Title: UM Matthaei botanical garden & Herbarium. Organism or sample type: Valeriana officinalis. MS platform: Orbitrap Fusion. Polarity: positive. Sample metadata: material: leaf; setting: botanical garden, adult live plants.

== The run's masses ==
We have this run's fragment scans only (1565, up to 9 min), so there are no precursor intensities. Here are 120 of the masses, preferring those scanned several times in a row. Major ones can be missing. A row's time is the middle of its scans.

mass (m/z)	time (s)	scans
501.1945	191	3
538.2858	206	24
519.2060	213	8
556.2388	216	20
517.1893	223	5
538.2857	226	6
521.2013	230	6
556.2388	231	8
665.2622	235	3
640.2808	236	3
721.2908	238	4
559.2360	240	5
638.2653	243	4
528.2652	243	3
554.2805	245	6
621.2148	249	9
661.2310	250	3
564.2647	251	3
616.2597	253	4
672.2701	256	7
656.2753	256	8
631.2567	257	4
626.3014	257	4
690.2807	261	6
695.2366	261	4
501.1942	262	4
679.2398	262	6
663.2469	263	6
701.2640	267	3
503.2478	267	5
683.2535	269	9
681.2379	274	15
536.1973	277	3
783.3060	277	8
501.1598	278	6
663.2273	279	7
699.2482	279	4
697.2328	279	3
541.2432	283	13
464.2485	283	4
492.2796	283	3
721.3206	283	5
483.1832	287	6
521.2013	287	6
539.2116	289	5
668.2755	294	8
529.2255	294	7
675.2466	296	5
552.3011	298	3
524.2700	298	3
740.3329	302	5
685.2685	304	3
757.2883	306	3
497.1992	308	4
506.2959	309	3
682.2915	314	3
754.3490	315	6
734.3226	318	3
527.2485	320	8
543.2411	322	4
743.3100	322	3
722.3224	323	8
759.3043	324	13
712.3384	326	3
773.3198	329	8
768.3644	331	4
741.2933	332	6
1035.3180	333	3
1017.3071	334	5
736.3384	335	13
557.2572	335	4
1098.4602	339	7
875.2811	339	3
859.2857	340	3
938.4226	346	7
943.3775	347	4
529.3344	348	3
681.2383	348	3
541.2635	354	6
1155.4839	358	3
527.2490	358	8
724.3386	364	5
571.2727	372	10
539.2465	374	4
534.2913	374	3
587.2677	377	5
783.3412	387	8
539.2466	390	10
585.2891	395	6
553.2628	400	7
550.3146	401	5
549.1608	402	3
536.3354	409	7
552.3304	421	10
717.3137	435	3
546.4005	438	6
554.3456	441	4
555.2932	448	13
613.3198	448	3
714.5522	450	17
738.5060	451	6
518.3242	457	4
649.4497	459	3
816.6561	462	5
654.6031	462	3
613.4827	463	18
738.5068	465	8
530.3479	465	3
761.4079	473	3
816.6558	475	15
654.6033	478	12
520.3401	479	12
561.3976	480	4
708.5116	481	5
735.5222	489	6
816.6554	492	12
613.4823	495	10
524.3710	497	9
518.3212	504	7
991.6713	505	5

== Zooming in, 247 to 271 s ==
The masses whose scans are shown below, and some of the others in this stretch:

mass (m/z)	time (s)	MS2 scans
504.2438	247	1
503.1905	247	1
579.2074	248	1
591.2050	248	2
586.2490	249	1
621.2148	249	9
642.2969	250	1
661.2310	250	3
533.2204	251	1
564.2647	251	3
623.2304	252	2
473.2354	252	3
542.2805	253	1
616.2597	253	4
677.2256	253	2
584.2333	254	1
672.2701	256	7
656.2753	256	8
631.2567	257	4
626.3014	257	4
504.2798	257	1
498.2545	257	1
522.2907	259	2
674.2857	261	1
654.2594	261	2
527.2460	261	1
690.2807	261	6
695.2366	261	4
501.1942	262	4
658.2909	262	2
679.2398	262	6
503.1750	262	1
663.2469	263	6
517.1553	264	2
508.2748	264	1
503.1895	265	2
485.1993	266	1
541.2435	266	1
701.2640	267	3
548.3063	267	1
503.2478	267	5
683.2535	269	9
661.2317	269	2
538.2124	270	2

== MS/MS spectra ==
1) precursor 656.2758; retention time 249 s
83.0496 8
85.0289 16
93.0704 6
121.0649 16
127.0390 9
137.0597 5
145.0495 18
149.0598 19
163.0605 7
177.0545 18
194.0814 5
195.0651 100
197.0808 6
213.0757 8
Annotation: C27H46NO17+; most likely C27H42O17 as [M+NH4]+. No structure assigned. Estimated probability 1.00. Likely class: Organooxygen compounds.
Peaks:
- m/z 83.0496 C5H7O+
- m/z 85.0289 C4H5O2+
- m/z 93.0704 C7H9+
- m/z 121.0649 C8H9O+
- m/z 127.0390 C6H7O3+
- m/z 137.0597 C8H9O2+
- m/z 145.0495 C6H9O4+
- m/z 149.0598 C9H9O2+
- m/z 163.0605 C6H11O5+
- m/z 177.0545 C10H9O3+
- m/z 194.0814 C10H12NO3+
- m/z 195.0651 C10H11O4+
- m/z 197.0808 C10H13O4+
- m/z 213.0757 C10H13O5+

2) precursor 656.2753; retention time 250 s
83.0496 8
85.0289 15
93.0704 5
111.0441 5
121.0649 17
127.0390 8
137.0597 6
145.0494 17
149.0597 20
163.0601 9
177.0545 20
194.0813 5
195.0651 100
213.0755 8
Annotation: C27H46NO17+; most likely C27H42O17 as [M+NH4]+. No structure assigned. Estimated probability 1.00. Likely class: Organooxygen compounds.
Peaks:
- m/z 83.0496 C5H7O+
- m/z 85.0289 C4H5O2+
- m/z 93.0704 C7H9+
- m/z 111.0441 C6H7O2+
- m/z 121.0649 C8H9O+
- m/z 127.0390 C6H7O3+
- m/z 137.0597 C8H9O2+
- m/z 145.0494 C6H9O4+
- m/z 149.0597 C9H9O2+
- m/z 163.0601 C6H11O5+
- m/z 177.0545 C10H9O3+
- m/z 194.0813 C10H12NO3+
- m/z 195.0651 C10H11O4+

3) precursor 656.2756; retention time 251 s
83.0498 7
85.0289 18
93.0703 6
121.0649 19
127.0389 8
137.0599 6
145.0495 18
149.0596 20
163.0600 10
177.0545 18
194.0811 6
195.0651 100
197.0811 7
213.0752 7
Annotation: C27H46NO17+; most likely C27H42O17 as [M+NH4]+. No structure assigned. Estimated probability 1.00. Likely class: Organooxygen compounds.
Peaks:
- m/z 83.0498 C5H7O+
- m/z 85.0289 C4H5O2+
- m/z 93.0703 C7H9+
- m/z 121.0649 C8H9O+
- m/z 127.0389 C6H7O3+
- m/z 137.0599 C8H9O2+
- m/z 145.0495 C6H9O4+
- m/z 149.0596 C9H9O2+
- m/z 163.0600 C6H11O5+
- m/z 177.0545 C10H9O3+
- m/z 194.0811 C10H12NO3+
- m/z 195.0651 C10H11O4+
- m/z 197.0811 C10H13O4+

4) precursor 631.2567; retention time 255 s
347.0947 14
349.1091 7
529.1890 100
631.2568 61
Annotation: C27H44NaO15+; most likely C27H44O15 as [M+Na]+. No structure assigned. Estimated probability 0.99. Likely class: Prenol lipids.
Peaks:
- m/z 529.1890 C22H34NaO13+
- m/z 631.2568 C27H44NaO15+ precursor

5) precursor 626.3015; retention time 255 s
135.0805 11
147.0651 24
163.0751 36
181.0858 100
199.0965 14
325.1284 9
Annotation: Elutes with scan 4, and together they fit one molecule, C27H44O15, as [M+Na]+ there and [M+NH4]+ here. The ion is then C27H48NO15+.
Ranked candidates for C27H44O15 [M+NH4]+:
- CC(C)CC(=O)OC1OC=C(COC2OC(COC3OC(CO)C(O)C(O)C3O)CC(O)C2O)C2CC(O)C(CO)C12 (in silico): 0.13
- none of these: 0.87
Peaks:
- m/z 135.0805 C9H11O+
- m/z 147.0651 C6H11O4+
- m/z 163.0751 C10H11O2+
- m/z 181.0858 C10H13O3+
- m/z 199.0965 C10H15O4+
- m/z 325.1284 C16H21O7+

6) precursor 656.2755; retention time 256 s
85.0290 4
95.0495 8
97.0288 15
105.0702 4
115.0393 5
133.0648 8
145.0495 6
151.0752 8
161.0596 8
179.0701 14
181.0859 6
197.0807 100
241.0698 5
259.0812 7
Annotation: C27H46NO17+; most likely C27H42O17 as [M+NH4]+. No structure assigned. Estimated probability 0.99. Likely class: Prenol lipids.
Peaks:
- m/z 85.0290 C4H5O2+
- m/z 95.0495 C6H7O+
- m/z 97.0288 C5H5O2+
- m/z 105.0702 C8H9+
- m/z 115.0393 C5H7O3+
- m/z 133.0648 C9H9O+
- m/z 145.0495 C6H9O4+
- m/z 151.0752 C9H11O2+
- m/z 161.0596 C10H9O2+
- m/z 179.0701 C10H11O3+
- m/z 181.0859 C10H13O3+
- m/z 197.0807 C10H13O4+
- m/z 259.0812 C11H15O7+

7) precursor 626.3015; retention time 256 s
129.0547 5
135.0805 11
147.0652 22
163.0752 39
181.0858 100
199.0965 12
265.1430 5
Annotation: Elutes with scan 4, and together they fit one molecule, C27H44O15, as [M+Na]+ there and [M+NH4]+ here. So this ion is probably C27H48NO15+.
Ranked candidates for C27H44O15 [M+NH4]+:
- CC(C)CC(=O)OC1OC=C(COC2OC(COC3OC(CO)C(O)C(O)C3O)CC(O)C2O)C2CC(O)C(CO)C12 (in silico): 0.13
- none of these: 0.87
Peaks:
- m/z 129.0547 C6H9O3+
- m/z 135.0805 C9H11O+
- m/z 147.0652 C6H11O4+
- m/z 163.0752 C10H11O2+
- m/z 181.0858 C10H13O3+
- m/z 199.0965 C10H15O4+

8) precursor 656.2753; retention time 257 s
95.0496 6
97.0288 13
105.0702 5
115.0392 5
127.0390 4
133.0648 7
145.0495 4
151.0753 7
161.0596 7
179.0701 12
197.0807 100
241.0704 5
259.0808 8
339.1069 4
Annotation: C27H46NO17+; most likely C27H42O17 as [M+NH4]+. No structure assigned. Estimated probability 0.99. Likely class: Prenol lipids.
Peaks:
- m/z 95.0496 C6H7O+
- m/z 97.0288 C5H5O2+
- m/z 105.0702 C8H9+
- m/z 115.0392 C5H7O3+
- m/z 127.0390 C6H7O3+
- m/z 133.0648 C9H9O+
- m/z 145.0495 C6H9O4+
- m/z 151.0753 C9H11O2+
- m/z 161.0596 C10H9O2+
- m/z 179.0701 C10H11O3+
- m/z 197.0807 C10H13O4+

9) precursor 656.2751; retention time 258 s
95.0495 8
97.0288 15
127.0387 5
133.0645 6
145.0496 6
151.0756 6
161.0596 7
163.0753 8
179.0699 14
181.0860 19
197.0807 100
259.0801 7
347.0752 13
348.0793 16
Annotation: C27H46NO17+; most likely C27H42O17 as [M+NH4]+. No structure assigned. Estimated probability 0.99. Likely class: Prenol lipids.
Peaks:
- m/z 95.0495 C6H7O+
- m/z 97.0288 C5H5O2+
- m/z 127.0387 C6H7O3+
- m/z 133.0645 C9H9O+
- m/z 145.0496 C6H9O4+
- m/z 151.0756 C9H11O2+
- m/z 161.0596 C10H9O2+
- m/z 163.0753 C10H11O2+
- m/z 181.0860 C10H13O3+
- m/z 197.0807 C10H13O4+
- m/z 348.0793 C9H18NO13+

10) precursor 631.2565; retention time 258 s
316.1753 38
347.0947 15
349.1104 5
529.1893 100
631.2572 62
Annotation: C27H44NaO15+; most likely C27H44O15 as [M+Na]+. No structure assigned. Estimated probability 0.98. Likely class: Prenol lipids.
Peaks:
- m/z 349.1104 C12H22NaO10+
- m/z 529.1893 C22H34NaO13+
- m/z 631.2572 C27H44NaO15+ precursor

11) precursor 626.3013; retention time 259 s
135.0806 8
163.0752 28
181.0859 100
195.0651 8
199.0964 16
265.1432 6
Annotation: Elutes with scan 4, and together they fit one molecule, C27H44O15, as [M+Na]+ there and [M+NH4]+ here. That would make the ion C27H48NO15+.
Peaks:
- m/z 135.0806 C9H11O+
- m/z 163.0752 C10H11O2+
- m/z 181.0859 C10H13O3+
- m/z 199.0964 C10H15O4+

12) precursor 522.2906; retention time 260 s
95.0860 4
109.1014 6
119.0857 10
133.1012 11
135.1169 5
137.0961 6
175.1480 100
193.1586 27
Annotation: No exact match. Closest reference: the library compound, CC(C=CC1(O)C(C)CC(=O)CC1(C)C)OC1OC(COC2OCC(O)C(O)C2O)C(O)C(O)C1O ([M+NH4]+ 538.2858), shifted by -15.9949 (-O). Likely C24H40O11, observed as [M+NH4]+. The formula is firmer than the structure.
Peaks:
- m/z 95.0860 C7H11+
- m/z 109.1014 C8H13+
- m/z 119.0857 C9H11+
- m/z 133.1012 C10H13+
- m/z 135.1169 C10H15+
- m/z 137.0961 C9H13O+
- m/z 175.1480 C13H19+
- m/z 193.1586 C13H21O+

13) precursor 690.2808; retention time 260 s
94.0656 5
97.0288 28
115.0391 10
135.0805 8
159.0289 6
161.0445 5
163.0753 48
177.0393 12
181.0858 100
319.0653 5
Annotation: Best ion formula, uncertain: C27H48NO19+. This ion alone may not settle the call. Estimated probability 0.73.
Peaks:
- m/z 94.0656 C6H8N+
- m/z 97.0288 C5H5O2+
- m/z 115.0391 C5H7O3+
- m/z 135.0805 C9H11O+
- m/z 159.0289 C6H7O5+
- m/z 161.0445 C6H9O5+
- m/z 163.0753 C10H11O2+
- m/z 177.0393 C6H9O6+
- m/z 181.0858 C10H13O3+

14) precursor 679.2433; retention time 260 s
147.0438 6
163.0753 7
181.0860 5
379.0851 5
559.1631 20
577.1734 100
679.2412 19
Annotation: Best ion formula, uncertain: C32H40NO15+. What was isolated is the M+1 isotope of that ion. Estimated probability 0.50.

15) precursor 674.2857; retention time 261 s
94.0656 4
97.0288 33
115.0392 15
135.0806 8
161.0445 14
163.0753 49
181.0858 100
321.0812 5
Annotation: Best ion formula, uncertain: C27H48NO18+. Estimated probability 0.59.
Peaks:
- m/z 94.0656 C6H8N+
- m/z 97.0288 C5H5O2+
- m/z 115.0392 C5H7O3+
- m/z 135.0806 C9H11O+
- m/z 161.0445 C6H9O5+
- m/z 163.0753 C10H11O2+
- m/z 181.0858 C10H13O3+

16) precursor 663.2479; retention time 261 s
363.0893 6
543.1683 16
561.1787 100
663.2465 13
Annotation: C27H44NaO17+; most likely C27H44O17 as [M+Na]+. No structure assigned. Estimated probability 0.99. Likely class: Prenol lipids.
Peaks:
- m/z 363.0893 C21H15O6+
- m/z 543.1683 C22H32NaO14+
- m/z 561.1787 C22H34NaO15+
- m/z 663.2465 C27H44NaO17+ precursor

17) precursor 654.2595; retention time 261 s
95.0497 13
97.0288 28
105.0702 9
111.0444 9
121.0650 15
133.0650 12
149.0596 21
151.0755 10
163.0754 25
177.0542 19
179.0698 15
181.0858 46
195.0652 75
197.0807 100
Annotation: C27H44NO17+; most likely C27H40O17 as [M+NH4]+. No structure assigned. Estimated probability 0.96. Likely class: Organooxygen compounds.
Peaks:
- m/z 95.0497 C6H7O+
- m/z 97.0288 C5H5O2+
- m/z 105.0702 C8H9+
- m/z 111.0444 C6H7O2+
- m/z 121.0650 C8H9O+
- m/z 133.0650 C9H9O+
- m/z 149.0596 C9H9O2+
- m/z 151.0755 C9H11O2+
- m/z 163.0754 C10H11O2+
- m/z 181.0858 C10H13O3+
- m/z 195.0652 C10H11O4+
- m/z 197.0807 C10H13O4+

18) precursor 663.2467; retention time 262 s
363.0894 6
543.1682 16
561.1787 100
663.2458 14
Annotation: C27H44NaO17+; most likely C27H44O17 as [M+Na]+. No structure assigned. Estimated probability 0.99. Likely class: Prenol lipids.
Peaks:
- m/z 543.1682 C22H32NaO14+
- m/z 561.1787 C22H34NaO15+
- m/z 663.2458 C27H44NaO17+ precursor

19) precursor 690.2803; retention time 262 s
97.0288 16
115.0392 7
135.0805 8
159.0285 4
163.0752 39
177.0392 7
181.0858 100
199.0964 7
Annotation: Best ion formula, uncertain: C27H48NO19+. This ion alone may not settle the call. Estimated probability 0.62.
Peaks:
- m/z 97.0288 C5H5O2+
- m/z 115.0392 C5H7O3+
- m/z 135.0805 C9H11O+
- m/z 159.0285 C6H7O5+
- m/z 163.0752 C10H11O2+
- m/z 177.0392 C6H9O6+
- m/z 181.0858 C10H13O3+
- m/z 199.0964 C10H15O4+

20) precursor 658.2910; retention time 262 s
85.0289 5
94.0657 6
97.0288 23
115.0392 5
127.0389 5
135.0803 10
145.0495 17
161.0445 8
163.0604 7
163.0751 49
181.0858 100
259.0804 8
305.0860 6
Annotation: Comes out with scan 16, and the two masses fit one molecule, C27H44O17, as [M+Na]+ there and [M+NH4]+ here. That would make the ion C27H48NO17+.
Peaks:
- m/z 85.0289 C4H5O2+
- m/z 97.0288 C5H5O2+
- m/z 115.0392 C5H7O3+
- m/z 127.0389 C6H7O3+
- m/z 135.0803 C9H11O+
- m/z 145.0495 C6H9O4+
- m/z 161.0445 C6H9O5+
- m/z 163.0604 C6H11O5+
- m/z 163.0751 C10H11O2+
- m/z 181.0858 C10H13O3+

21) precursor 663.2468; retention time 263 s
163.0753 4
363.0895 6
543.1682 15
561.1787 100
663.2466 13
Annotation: C27H44NaO17+; most likely C27H44O17 as [M+Na]+. No structure assigned. Estimated probability 0.99. Likely class: Prenol lipids.
Peaks:
- m/z 163.0753 C10H11O2+
- m/z 543.1682 C22H32NaO14+
- m/z 561.1787 C22H34NaO15+
- m/z 663.2466 C27H44NaO17+ precursor

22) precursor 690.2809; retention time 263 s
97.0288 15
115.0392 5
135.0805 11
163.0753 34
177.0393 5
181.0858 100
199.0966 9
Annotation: Small ions: 97.0288 C5H5O2+. Ranked ion formulas (unconfirmed): C40H40N3O8+ 0.10. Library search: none.

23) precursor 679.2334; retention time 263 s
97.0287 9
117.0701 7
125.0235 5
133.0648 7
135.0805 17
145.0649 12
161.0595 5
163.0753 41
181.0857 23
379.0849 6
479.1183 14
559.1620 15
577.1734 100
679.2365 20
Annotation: Small ions: 117.0701 C9H9+, 97.0287 C5H5O2+. Formula: undetermined. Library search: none.

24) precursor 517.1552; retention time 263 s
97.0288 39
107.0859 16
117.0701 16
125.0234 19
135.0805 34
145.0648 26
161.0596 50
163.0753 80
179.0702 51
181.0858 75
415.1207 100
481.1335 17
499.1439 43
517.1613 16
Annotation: Best ion formula, uncertain: C22H29O14+. Estimated probability 0.79.
Peaks:
- m/z 97.0288 C5H5O2+
- m/z 107.0859 C8H11+
- m/z 117.0701 C9H9+
- m/z 125.0234 C6H5O3+
- m/z 135.0805 C9H11O+
- m/z 145.0648 C10H9O+
- m/z 161.0596 C10H9O2+
- m/z 163.0753 C10H11O2+
- m/z 179.0702 C10H11O3+
- m/z 181.0858 C10H13O3+
- m/z 517.1613 C22H29O14+ precursor

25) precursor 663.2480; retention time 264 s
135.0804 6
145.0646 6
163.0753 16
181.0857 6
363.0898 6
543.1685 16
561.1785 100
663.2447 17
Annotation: C27H44NaO17+; most likely C27H44O17 as [M+Na]+. No structure assigned.

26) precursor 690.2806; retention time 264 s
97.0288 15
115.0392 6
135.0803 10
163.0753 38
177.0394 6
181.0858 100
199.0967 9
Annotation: Small ions: 115.0392 C5H7O3+, 97.0288 C5H5O2+. Formula: undetermined. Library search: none.

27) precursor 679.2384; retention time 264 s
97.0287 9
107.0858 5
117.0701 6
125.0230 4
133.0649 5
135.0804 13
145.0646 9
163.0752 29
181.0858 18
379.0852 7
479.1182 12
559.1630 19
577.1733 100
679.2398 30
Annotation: Small ions: 117.0701 C9H9+, 97.0287 C5H5O2+. Formula: undetermined. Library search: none.

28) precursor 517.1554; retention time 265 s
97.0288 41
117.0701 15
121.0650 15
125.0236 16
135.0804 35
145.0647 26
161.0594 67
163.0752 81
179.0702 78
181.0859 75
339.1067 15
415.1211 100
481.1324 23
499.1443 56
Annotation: Best ion formula, uncertain: C22H29O14+. Estimated probability 0.79.
Peaks:
- m/z 97.0288 C5H5O2+
- m/z 117.0701 C9H9+
- m/z 121.0650 C8H9O+
- m/z 125.0236 C6H5O3+
- m/z 135.0804 C9H11O+
- m/z 145.0647 C10H9O+
- m/z 161.0594 C10H9O2+
- m/z 163.0752 C10H11O2+
- m/z 179.0702 C10H11O3+
- m/z 181.0859 C10H13O3+

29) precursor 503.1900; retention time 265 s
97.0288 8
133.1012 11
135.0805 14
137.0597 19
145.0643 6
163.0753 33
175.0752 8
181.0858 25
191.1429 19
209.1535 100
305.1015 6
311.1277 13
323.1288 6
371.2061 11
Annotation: Small ions: 133.1012 C10H13+, 97.0288 C5H5O2+. Formula: undetermined. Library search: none.

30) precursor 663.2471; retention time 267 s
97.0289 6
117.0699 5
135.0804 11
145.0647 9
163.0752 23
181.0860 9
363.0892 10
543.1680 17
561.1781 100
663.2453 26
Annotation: C27H44NaO17+; most likely C27H44O17 as [M+Na]+. No structure assigned.

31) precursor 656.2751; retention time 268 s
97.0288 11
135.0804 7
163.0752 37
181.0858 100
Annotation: C27H46NO17+; most likely C27H42O17 as [M+NH4]+. No structure assigned. Estimated probability 0.99. Likely class: Prenol lipids.
Peaks:
- m/z 97.0288 C5H5O2+
- m/z 135.0804 C9H11O+
- m/z 163.0752 C10H11O2+
- m/z 181.0858 C10H13O3+

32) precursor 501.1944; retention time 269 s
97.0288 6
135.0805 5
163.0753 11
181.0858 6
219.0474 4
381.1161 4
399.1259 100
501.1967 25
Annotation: C21H34NaO12+; most likely C21H34O12 as [M+Na]+. No structure assigned.

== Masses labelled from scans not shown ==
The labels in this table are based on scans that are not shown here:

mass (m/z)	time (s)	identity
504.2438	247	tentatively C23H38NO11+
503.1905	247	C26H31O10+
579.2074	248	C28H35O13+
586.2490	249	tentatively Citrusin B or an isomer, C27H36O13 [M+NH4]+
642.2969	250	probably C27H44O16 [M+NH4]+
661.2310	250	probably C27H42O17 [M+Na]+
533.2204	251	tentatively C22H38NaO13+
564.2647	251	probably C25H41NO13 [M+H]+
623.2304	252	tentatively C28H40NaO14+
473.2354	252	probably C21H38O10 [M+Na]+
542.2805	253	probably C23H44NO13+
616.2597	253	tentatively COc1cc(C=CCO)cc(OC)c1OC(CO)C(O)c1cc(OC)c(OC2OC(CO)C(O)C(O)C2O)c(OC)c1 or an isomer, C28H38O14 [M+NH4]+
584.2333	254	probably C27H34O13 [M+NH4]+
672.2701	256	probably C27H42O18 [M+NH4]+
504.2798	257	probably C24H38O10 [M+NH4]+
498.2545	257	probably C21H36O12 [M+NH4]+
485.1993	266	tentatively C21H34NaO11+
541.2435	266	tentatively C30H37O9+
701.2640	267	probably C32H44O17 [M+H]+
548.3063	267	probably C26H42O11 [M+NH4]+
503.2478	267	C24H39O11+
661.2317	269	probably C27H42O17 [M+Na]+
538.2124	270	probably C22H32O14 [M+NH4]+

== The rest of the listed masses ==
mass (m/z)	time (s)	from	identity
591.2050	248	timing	probably [M+Na]+ of the molecule that gives 586.2490 (tentatively Citrusin B or an isomer)
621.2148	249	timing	probably [M+Na]+ of the molecule that gives 616.2597 (C28H38O14)
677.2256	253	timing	probably [M+Na]+ of the molecule that gives 672.2701 (C27H42O18)
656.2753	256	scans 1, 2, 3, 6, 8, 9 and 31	probably C27H42O17 [M+NH4]+
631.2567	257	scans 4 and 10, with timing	probably [M+Na]+ of the molecule that gives 626.3014 (C27H44O15)
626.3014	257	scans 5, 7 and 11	probably C27H44O15 [M+NH4]+
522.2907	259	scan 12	probably C24H40O11 [M+NH4]+
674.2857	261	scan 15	tentatively C27H48NO18+
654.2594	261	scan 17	probably C27H40O17 [M+NH4]+
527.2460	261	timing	probably [M+Na]+ of the molecule that gives 522.2907 (C24H40O11)
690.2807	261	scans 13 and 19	tentatively C27H48NO19+
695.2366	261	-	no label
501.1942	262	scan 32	probably C21H34O12 [M+Na]+
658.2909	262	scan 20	probably C27H44O17 [M+NH4]+
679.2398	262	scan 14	perhaps an isotope peak of C32H40NO15+
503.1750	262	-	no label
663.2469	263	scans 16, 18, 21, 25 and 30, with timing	probably [M+Na]+ of the molecule that gives 658.2909 (C27H44O17)
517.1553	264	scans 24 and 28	tentatively C22H29O14+
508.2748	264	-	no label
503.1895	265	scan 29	no label
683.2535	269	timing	probably [M+H-H2O]+ of the molecule that gives 701.2640 (C32H44O17)

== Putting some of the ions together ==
- At 249 s, 2 masses probably come from one molecule, tentatively Citrusin B or an isomer (C27H36O13): 586.2490 [M+NH4]+ and 591.2050 [M+Na]+.
- At 253 s, 2 masses probably come from one molecule, tentatively COc1cc(C=CCO)cc(OC)c1OC(CO)C(O)c1cc(OC)c(OC2OC(CO)C(O)C(O)C2O)c(OC)c1 or an isomer (C28H38O14): 616.2597 [M+NH4]+ and 621.2148 [M+Na]+.
- At 256 s, 2 masses probably come from one molecule, C27H42O18: 672.2701 [M+NH4]+ and 677.2256 [M+Na]+.
- At 257 s, 2 masses probably come from one molecule, C27H44O15: 626.3014 [M+NH4]+ and 631.2567 [M+Na]+.
- At 259 s, 2 masses probably come from one molecule, C24H40O11: 522.2907 [M+NH4]+ and 527.2460 [M+Na]+.
- At 262 s, 2 masses probably come from one molecule, C27H44O17: 658.2909 [M+NH4]+ and 663.2469 [M+Na]+.
- At 267 s, 2 masses probably come from one molecule, C32H44O17: 701.2640 [M+H]+ and 683.2535 [M+H-H2O]+.